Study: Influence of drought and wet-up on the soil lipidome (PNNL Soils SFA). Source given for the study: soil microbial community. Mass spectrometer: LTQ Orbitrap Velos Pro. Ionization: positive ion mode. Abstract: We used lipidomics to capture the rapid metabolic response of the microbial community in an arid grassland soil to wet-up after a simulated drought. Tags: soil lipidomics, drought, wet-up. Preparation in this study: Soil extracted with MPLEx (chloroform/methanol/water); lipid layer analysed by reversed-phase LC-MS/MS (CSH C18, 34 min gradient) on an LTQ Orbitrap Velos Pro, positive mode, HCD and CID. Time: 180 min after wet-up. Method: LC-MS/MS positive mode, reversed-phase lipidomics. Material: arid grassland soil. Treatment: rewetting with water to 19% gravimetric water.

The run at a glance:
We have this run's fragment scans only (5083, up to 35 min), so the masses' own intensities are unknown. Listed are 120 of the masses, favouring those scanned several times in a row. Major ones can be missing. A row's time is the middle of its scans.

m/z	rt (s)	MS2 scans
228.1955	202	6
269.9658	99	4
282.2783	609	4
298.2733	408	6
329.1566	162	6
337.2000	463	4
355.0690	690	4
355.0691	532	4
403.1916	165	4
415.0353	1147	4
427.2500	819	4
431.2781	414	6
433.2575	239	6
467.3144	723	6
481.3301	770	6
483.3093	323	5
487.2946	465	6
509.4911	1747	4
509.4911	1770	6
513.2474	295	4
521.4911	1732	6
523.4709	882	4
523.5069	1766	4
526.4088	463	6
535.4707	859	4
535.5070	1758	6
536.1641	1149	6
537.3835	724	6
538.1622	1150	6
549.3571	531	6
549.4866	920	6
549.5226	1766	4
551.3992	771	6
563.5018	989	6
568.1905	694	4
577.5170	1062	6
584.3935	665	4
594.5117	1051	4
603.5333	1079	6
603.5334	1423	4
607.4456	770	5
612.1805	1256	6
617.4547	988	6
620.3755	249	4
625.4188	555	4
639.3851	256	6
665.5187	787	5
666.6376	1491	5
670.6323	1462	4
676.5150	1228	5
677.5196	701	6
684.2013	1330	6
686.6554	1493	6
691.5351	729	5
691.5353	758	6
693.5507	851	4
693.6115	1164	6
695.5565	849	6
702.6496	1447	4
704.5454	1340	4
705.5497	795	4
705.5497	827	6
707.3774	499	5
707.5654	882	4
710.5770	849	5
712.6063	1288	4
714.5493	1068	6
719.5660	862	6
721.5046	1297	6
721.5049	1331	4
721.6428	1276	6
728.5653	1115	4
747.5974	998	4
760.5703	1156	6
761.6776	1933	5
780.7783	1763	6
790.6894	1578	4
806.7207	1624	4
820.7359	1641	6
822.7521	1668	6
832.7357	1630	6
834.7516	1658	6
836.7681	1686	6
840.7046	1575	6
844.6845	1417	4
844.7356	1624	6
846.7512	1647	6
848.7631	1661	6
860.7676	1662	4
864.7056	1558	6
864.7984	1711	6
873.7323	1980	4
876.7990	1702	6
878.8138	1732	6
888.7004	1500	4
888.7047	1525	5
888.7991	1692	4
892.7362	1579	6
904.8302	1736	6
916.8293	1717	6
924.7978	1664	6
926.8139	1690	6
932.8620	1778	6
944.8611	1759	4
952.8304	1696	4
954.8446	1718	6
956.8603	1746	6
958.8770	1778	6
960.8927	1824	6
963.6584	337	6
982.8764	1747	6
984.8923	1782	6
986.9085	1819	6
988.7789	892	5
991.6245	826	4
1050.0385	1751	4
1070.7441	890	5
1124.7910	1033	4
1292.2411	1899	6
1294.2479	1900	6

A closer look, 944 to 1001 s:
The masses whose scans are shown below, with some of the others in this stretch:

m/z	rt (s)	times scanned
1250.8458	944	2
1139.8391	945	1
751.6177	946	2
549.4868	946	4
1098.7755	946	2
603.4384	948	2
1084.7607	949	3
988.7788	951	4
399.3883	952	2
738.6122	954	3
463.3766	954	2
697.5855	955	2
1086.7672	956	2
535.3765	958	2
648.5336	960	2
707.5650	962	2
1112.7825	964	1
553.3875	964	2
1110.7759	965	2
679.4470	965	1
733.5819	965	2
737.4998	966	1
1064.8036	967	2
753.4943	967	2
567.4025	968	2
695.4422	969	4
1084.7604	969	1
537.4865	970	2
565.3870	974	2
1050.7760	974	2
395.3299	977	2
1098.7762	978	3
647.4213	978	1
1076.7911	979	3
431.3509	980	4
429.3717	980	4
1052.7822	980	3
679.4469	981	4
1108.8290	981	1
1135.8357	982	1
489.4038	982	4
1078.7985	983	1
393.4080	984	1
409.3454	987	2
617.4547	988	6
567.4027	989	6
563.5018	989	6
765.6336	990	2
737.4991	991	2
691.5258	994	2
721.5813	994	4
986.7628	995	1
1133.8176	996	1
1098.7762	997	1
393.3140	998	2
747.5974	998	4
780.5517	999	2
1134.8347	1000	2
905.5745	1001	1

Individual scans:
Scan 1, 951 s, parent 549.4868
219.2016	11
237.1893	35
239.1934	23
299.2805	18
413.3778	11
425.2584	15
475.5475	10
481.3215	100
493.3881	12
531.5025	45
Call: Ion formula C35H65O4+; adduct and structure open. This scan alone may not settle the call. Much of the strong signal is not assigned to this ion.

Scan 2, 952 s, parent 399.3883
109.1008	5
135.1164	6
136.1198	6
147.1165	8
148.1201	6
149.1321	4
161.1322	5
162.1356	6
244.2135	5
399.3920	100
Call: Small ions: 161.1322 C12H17+, 149.1321 C11H17+, 147.1165 C11H15+, 135.1164 C10H15+, 109.1008 C8H13+.

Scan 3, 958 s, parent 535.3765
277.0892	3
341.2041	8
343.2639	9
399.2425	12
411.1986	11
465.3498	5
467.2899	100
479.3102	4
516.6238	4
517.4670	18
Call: Ion formula probably C35H51O4+. This scan alone may not settle the call. Much of the strong signal is not assigned to this ion.

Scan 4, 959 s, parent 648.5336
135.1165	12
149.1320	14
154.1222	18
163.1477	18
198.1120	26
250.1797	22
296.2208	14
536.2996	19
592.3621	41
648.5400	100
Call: Small ions: 163.1477 C12H19+, 154.1222 C9H16NO+, 149.1320 C11H17+, 135.1165 C10H15+.

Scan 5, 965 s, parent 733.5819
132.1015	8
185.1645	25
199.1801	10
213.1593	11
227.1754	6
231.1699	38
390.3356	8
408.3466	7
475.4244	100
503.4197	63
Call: Ranked ion formulas (unconfirmed): C40H82N2O7P+ 0.51; C42H77N4O6+ 0.12. Top candidate: [M+H]+ of C40H81N2O7P. Under C40H82N2O7P+: assigned product ions: 503.4197 C29H60O4P+, 475.4244 C28H60O3P+, 408.3466 C25H46NO3+, 390.3356 C25H44NO2+, 231.1699 C11H23N2O3+, 227.1754 C12H23N2O2+, 213.1593 C11H21N2O2+, 199.1801 C11H23N2O+, 185.1645 C10H21N2O+, 132.1015 C6H14NO2+.

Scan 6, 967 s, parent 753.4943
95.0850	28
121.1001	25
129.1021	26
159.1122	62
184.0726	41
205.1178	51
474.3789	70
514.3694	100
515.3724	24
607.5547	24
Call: Small ions: 129.1021 C6H13N2O+, 121.1001 C9H13+, 95.0850 C7H11+.

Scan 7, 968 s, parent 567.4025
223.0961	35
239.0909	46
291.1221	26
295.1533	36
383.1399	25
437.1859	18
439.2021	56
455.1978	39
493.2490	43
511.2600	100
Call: C36H55O5+; most likely C36H54O5 as [M+H]+. No structure assigned. Much of the strong signal is not assigned to this ion.

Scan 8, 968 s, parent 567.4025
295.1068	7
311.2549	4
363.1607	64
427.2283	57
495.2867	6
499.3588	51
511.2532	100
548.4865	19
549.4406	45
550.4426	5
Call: Ion formula probably C36H55O5+. This scan alone may not settle the call. Much of the strong signal is not assigned to this ion.

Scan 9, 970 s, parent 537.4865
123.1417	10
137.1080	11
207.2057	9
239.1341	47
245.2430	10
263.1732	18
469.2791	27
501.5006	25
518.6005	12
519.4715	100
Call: Ion formula probably C34H65O4+. This scan alone may not settle the call.

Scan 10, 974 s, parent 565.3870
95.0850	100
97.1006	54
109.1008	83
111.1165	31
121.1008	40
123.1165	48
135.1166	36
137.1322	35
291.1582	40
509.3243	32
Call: C36H53O5+; most likely C36H52O5 as [M+H]+. No structure assigned.
Peaks:
- 509.3243 = C32H45O5+ loss of C4H8
- 291.1582 = C17H23O4+
- 137.1322 = C10H17+
- 135.1166 = C10H15+
- 123.1165 = C9H15+
- 121.1008 = C9H13+
- 111.1165 = C8H15+
- 109.1008 = C8H13+
- 97.1006 = C7H13+
- 95.0850 = C7H11+

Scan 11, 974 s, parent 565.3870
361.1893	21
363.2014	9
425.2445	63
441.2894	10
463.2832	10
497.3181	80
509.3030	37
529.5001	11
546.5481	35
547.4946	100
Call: Ion formula probably C36H53O5+. This scan alone may not settle the call. Much of the strong signal is not assigned to this ion.

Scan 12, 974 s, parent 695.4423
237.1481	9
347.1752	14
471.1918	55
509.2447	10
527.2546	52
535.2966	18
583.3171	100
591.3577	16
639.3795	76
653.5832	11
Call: Precursor loses C4H8 to 639.3795. Ranked ion formulas (unconfirmed): C42H64O6P+ 0.11.

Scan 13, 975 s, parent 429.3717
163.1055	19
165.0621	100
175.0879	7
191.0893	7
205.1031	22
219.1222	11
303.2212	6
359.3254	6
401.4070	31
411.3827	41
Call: Ion formula C29H49O2+; adduct and structure open. This scan alone may not settle the call. Much of the strong signal is not assigned to this ion.

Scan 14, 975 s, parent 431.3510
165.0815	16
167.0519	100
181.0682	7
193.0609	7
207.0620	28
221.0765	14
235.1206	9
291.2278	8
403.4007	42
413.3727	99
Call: Ion formula C28H47O3+; adduct and structure open. This scan alone may not settle the call. Much of the strong signal is not assigned to this ion.

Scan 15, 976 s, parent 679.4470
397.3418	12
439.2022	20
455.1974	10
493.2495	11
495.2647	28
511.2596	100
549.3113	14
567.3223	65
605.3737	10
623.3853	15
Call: Ion formula probably C42H64O5P+.
Peaks:
- 623.3853 = C38H56O5P+ loss of C4H8
- 605.3737 = C38H54O4P+ loss of C4H10O
- 567.3223 = C34H48O5P+
- 549.3113 = C34H46O4P+
- 511.2596 = C30H40O5P+
- 495.2647 = C30H40O4P+
- 493.2495 = C30H38O4P+
- 455.1974 = C26H32O5P+
- 439.2022 = C26H32O4P+
Ranked candidates for C42H63O5P [M+H]+:
- 14% CC(C)(C)c1ccc(OP(=O)(Oc2ccc(C(C)(C)C)cc2C(C)(C)C)Oc2ccc(C(C)(C)CO)cc2C(C)(C)C)c(C(C)(C)C)c1 (in silico)
- 86% not listed

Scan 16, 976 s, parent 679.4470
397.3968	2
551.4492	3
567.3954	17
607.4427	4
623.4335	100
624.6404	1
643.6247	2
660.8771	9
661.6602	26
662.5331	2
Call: Ion formula probably C42H64O5P+. This scan alone may not settle the call. Much of the strong signal is not assigned to this ion.

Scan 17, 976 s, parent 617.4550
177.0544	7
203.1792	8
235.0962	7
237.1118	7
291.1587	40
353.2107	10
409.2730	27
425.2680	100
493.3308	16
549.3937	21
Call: Precursor loses C5H8 to 549.3937. Ranked ion formulas (unconfirmed): C41H61O4+ 0.87. Top candidate: [M+H]+ of C41H60O4. Under C41H61O4+: fragments: 549.3937 C36H53O4+, 493.3308 C32H45O4+, 425.2680 C27H37O4+, 409.2730 C27H37O3+, 353.2107 C23H29O3+, 291.1587 C17H23O4+, 237.1118 C13H17O4+, 235.0962 C13H15O4+, 203.1792 C15H23+, 177.0544 C10H9O3+.

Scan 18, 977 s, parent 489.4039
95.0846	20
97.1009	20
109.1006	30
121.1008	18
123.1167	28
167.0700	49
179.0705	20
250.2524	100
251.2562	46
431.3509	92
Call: Ion formula probably C30H53N2O3+. This scan alone may not settle the call.
Peaks:
- 431.3509 = C28H47O3+ loss of C2H6N2
- 250.2524 = C17H32N+
- 179.0705 = C10H11O3+
- 167.0700 = C9H11O3+
- 123.1167 = C9H15+
- 121.1008 = C9H13+
- 109.1006 = C8H13+
- 97.1009 = C7H13+
- 95.0846 = C7H11+

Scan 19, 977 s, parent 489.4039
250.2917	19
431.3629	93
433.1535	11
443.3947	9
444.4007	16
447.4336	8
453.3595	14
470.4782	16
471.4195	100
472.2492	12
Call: Ion formula probably C30H53N2O3+. This scan alone may not settle the call.

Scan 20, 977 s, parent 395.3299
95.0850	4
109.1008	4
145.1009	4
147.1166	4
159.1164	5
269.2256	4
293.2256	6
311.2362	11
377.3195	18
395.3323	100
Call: Ion formula C28H43O+; adduct and structure open. Likely class: Steroids and steroid derivatives.
Peaks:
- 395.3323 = C28H43O+ precursor
- 377.3195 = C28H41+ loss of H2O
- 311.2362 = C22H31O+ loss of C6H12
- 293.2256 = C22H29+
- 269.2256 = C20H29+
- 159.1164 = C12H15+
- 147.1166 = C11H15+
- 145.1009 = C11H13+
- 109.1008 = C8H13+
- 95.0850 = C7H11+

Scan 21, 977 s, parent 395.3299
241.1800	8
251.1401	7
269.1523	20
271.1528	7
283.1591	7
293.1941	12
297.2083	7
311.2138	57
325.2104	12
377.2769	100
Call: Ion formula C28H43O+; adduct and structure open. This scan alone may not settle the call. Much of the strong signal is not assigned to this ion.

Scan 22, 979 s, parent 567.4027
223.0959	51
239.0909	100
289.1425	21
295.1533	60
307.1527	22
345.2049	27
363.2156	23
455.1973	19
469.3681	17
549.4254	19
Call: Tentatively Furoadhyperforin B, CCC(C)C(=O)C12C(=O)C3=C(OC(C(C)(C)O)C3)C(CC=C(C)C)(CC(CC=C(C)C)C1(C)CCC=C(C)C)C2=O or a related isomer (C36H54O5, [M+H]+). Likely class: Prenol lipids.
Peaks:
- 469.3681 = C31H49O3+ loss of C5H6O2
- 363.2156 = C21H31O5+
- 345.2049 = C21H29O4+
- 307.1527 = C17H23O5+
- 295.1533 = C16H23O5+
- 289.1425 = C17H21O4+
- 239.0909 = C12H15O5+
- 223.0959 = C12H15O4+

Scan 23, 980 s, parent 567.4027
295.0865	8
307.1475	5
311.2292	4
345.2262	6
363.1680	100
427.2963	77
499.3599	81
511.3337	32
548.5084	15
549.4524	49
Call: Ion formula C36H55O5+; adduct and structure open. This scan alone may not settle the call. Much of the strong signal is not assigned to this ion.

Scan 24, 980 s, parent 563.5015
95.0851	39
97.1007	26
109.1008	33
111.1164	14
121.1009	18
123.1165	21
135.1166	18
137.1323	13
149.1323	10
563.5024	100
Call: Ion formula C36H67O4+; adduct and structure open. Likely class: Glycerolipids.
Peaks:
- 563.5024 = C36H67O4+ precursor
- 149.1323 = C11H17+
- 137.1323 = C10H17+
- 135.1166 = C10H15+
- 123.1165 = C9H15+
- 121.1009 = C9H13+
- 111.1164 = C8H15+
- 109.1008 = C8H13+
- 97.1007 = C7H13+
- 95.0851 = C7H11+

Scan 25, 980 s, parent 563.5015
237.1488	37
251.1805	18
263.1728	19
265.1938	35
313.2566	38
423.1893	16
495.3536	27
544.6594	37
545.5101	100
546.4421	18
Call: Ion formula C36H67O4+; adduct and structure open. This scan alone may not settle the call.

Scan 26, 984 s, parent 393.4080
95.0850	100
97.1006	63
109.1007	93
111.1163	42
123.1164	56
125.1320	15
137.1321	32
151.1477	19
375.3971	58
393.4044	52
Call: C27H53O+; most likely C27H52O as [M+H]+. No structure assigned.
Peaks:
- 393.4044 = C27H53O+ precursor
- 375.3971 = C27H51+ loss of H2O
- 151.1477 = C11H19+
- 137.1321 = C10H17+
- 125.1320 = C9H17+
- 123.1164 = C9H15+
- 111.1163 = C8H15+
- 109.1007 = C8H13+
- 97.1006 = C7H13+
- 95.0850 = C7H11+
Ranked candidates for C27H52O [M+H]+:
- 9% heptacos-18-en-2-one, CCCCCCCCC=CCCCCCCCCCCCCCCCC(C)=O
- 4% CCCCCCCCC=CCCCCCCCCCCCC(=O)CCCCC (in silico)
- 3% heptacos-18-en-10-one, CCCCCCCCC=CCCCCCCCC(=O)CCCCCCCCC
- 3% CCCCCCCCC=CCCCCCCCCCCCCCC(=O)CCC (in silico)
- 81% not listed

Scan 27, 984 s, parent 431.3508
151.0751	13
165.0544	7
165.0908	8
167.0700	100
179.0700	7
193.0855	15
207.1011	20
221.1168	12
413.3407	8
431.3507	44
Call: Ion formula C28H47O3+; adduct and structure open.
Peaks:
- 431.3507 = C28H47O3+ precursor
- 413.3407 = C28H45O2+ loss of H2O
- 221.1168 = C13H17O3+
- 207.1011 = C12H15O3+
- 193.0855 = C11H13O3+
- 179.0700 = C10H11O3+
- 167.0700 = C9H11O3+
- 165.0908 = C10H13O2+
- 165.0544 = C9H9O3+
- 151.0751 = C9H11O2+

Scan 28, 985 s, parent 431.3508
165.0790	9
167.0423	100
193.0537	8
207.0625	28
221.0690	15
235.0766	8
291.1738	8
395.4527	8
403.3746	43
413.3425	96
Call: Ion formula probably C28H47O3+. Much of the strong signal is not assigned to this ion.

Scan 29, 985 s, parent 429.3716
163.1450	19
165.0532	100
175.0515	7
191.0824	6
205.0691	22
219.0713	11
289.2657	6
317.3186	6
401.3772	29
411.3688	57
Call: Ion formula probably C29H49O2+. Much of the strong signal is not assigned to this ion.

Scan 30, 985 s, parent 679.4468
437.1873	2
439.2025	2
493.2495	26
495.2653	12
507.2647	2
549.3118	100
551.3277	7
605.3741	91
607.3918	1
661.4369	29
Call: Precursor loses H2O to 661.4369. Ranked ion formulas (unconfirmed): C42H64O5P+ 0.42; C49H59O2+ 0.39; C32H63N4O11+ 0.13.

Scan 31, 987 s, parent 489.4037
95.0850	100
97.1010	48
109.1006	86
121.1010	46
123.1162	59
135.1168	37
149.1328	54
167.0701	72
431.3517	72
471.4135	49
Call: Ion formula probably C30H53N2O3+. This scan alone may not settle the call.
Peaks:
- 431.3517 = C28H47O3+ loss of C2H6N2
- 167.0701 = C9H11O3+
- 149.1328 = C11H17+
- 135.1168 = C10H15+
- 123.1162 = C9H15+
- 121.1010 = C9H13+
- 109.1006 = C8H13+
- 97.1010 = C7H13+
- 95.0850 = C7H11+

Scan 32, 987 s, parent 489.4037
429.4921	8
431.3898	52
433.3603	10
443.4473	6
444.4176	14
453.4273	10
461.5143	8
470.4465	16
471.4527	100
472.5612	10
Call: Ion formula probably C30H53N2O3+. This scan alone may not settle the call.

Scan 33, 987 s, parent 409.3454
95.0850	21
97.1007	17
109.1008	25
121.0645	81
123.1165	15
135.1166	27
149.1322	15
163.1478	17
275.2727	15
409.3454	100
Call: Ion formula C29H45O+; adduct and structure open. Likely class: Steroids and steroid derivatives.
Peaks:
- 409.3454 = C29H45O+ precursor
- 275.2727 = C20H35+
- 163.1478 = C12H19+
- 149.1322 = C11H17+
- 135.1166 = C10H15+
- 123.1165 = C9H15+
- 121.0645 = C8H9O+
- 109.1008 = C8H13+
- 97.1007 = C7H13+
- 95.0850 = C7H11+

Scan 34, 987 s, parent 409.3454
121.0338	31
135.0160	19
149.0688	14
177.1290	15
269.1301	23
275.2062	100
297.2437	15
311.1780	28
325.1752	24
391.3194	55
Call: Ion formula C29H45O+; adduct and structure open. This scan alone may not settle the call. Much of the strong signal is not assigned to this ion.

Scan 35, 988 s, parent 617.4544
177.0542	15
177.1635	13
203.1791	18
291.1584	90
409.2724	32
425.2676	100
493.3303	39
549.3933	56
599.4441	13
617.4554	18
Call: Precursor loses H2O to 599.4441, C5H8 to 549.3933. Ranked ion formulas (unconfirmed): C41H61O4+ 0.87. Top candidate: [M+H]+ of C41H60O4. Under C41H61O4+: assigned product ions: 599.4441 C41H59O3+, 549.3933 C36H53O4+, 493.3303 C32H45O4+, 425.2676 C27H37O4+, 409.2724 C27H37O3+, 291.1584 C17H23O4+, 203.1791 C15H23+, 177.1635 C13H21+, 177.0542 C10H9O3+.

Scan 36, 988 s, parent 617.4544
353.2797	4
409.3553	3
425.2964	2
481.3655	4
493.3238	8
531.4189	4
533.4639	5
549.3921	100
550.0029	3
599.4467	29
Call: Precursor loses H2O to 599.4467, C5H8 to 549.3921. Ranked ion formulas (unconfirmed): C33H65N2O6S+ 0.10.

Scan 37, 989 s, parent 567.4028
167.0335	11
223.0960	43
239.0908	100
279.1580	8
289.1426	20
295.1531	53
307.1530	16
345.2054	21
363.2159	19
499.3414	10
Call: Tentatively Furoadhyperforin B, CCC(C)C(=O)C12C(=O)C3=C(OC(C(C)(C)O)C3)C(CC=C(C)C)(CC(CC=C(C)C)C1(C)CCC=C(C)C)C2=O or a related isomer (C36H54O5, [M+H]+). Likely class: Prenol lipids.
Peaks:
- 499.3414 = C31H47O5+ loss of C5H8
- 363.2159 = C21H31O5+
- 345.2054 = C21H29O4+
- 307.1530 = C17H23O5+
- 295.1531 = C16H23O5+
- 289.1426 = C17H21O4+
- 279.1580 = C16H23O4+
- 239.0908 = C12H15O5+
- 223.0960 = C12H15O4+
- 167.0335 = C8H7O4+

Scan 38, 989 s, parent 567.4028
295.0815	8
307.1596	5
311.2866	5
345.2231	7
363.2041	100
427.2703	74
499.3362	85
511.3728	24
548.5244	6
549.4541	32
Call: Ion formula C36H55O5+; adduct and structure open. This scan alone may not settle the call. Much of the strong signal is not assigned to this ion.

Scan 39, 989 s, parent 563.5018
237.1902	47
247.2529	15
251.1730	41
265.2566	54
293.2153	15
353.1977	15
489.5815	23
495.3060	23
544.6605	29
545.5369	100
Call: Ion formula C36H67O4+; adduct and structure open. This scan alone may not settle the call.

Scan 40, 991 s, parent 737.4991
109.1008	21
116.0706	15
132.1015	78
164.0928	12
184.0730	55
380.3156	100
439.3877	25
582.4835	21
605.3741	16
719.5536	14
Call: Small ions: 132.1015 C6H14NO2+, 116.0706 C5H10NO2+, 109.1008 C8H13+.

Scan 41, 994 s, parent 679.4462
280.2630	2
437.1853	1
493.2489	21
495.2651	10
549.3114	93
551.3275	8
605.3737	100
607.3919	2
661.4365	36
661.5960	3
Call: Precursor loses H2O to 661.4365. Ranked ion formulas (unconfirmed): C44H59N2O4+ 0.22.

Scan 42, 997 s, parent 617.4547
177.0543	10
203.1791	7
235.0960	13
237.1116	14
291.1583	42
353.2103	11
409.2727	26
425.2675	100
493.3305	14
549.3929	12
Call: Precursor loses C5H8 to 549.3929. Ranked ion formulas (unconfirmed): C41H61O4+ 0.87. Top candidate: [M+H]+ of C41H60O4. Under C41H61O4+: peaks explained: 549.3929 C36H53O4+, 493.3305 C32H45O4+, 425.2675 C27H37O4+, 409.2727 C27H37O3+, 353.2103 C23H29O3+, 291.1583 C17H23O4+, 237.1116 C13H17O4+, 235.0960 C13H15O4+, 203.1791 C15H23+, 177.0543 C10H9O3+.

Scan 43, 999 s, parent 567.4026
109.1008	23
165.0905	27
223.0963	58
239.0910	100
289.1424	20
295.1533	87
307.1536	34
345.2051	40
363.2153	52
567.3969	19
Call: Tentatively Furoadhyperforin B, CCC(C)C(=O)C12C(=O)C3=C(OC(C(C)(C)O)C3)C(CC=C(C)C)(CC(CC=C(C)C)C1(C)CCC=C(C)C)C2=O or a related isomer (C36H54O5, [M+H]+). Likely class: Prenol lipids.
Peaks:
- 567.3969 = C36H55O5+ precursor
- 363.2153 = C21H31O5+
- 345.2051 = C21H29O4+
- 307.1536 = C17H23O5+
- 295.1533 = C16H23O5+
- 289.1424 = C17H21O4+
- 239.0910 = C12H15O5+
- 223.0963 = C12H15O4+
- 165.0905 = C10H13O2+
- 109.1008 = C8H13+

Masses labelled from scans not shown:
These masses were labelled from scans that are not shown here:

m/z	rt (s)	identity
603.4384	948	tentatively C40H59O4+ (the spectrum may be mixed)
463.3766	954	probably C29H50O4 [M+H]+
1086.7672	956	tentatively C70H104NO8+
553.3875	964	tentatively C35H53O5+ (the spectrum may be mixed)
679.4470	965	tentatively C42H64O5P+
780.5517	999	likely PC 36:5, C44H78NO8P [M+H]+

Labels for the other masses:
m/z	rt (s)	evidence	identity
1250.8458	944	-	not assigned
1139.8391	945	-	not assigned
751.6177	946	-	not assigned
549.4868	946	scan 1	probably C35H65O4+ (the spectrum may be mixed)
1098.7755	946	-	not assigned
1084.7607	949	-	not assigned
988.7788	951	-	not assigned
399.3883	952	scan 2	not assigned
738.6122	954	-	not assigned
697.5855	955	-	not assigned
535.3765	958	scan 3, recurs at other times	tentatively C35H51O4+ (the spectrum may be mixed) (perhaps background, or a peak's tail)
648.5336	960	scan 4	not assigned
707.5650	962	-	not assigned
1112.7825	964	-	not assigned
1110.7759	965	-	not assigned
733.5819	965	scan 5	not assigned
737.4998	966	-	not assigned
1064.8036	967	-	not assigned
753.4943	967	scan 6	not assigned
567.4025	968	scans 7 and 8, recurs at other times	probably C36H54O5 [M+H]+ (the spectrum may be mixed) (perhaps background, or a peak's tail)
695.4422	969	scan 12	not assigned
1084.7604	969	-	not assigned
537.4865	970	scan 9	tentatively C34H65O4+
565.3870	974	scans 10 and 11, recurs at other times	probably C36H52O5 [M+H]+ (perhaps background, or a peak's tail)
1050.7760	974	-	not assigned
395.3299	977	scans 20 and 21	C28H43O+
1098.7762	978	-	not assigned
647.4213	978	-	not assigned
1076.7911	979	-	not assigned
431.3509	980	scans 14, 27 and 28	probably C28H47O3+ (the spectrum may be mixed)
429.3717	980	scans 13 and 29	probably C29H49O2+ (the spectrum may be mixed)
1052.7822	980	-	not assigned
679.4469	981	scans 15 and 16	tentatively C42H64O5P+
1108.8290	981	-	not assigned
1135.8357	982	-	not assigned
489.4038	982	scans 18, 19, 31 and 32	tentatively C30H53N2O3+
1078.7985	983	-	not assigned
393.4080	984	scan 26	probably C27H52O [M+H]+
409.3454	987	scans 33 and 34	C29H45O+
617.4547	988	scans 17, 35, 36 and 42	not assigned
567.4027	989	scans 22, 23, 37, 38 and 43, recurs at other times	tentatively Furoadhyperforin B or an isomer, C36H54O5 [M+H]+ (perhaps background, or a peak's tail)
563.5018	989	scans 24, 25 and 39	C36H67O4+
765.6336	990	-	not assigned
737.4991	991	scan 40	not assigned
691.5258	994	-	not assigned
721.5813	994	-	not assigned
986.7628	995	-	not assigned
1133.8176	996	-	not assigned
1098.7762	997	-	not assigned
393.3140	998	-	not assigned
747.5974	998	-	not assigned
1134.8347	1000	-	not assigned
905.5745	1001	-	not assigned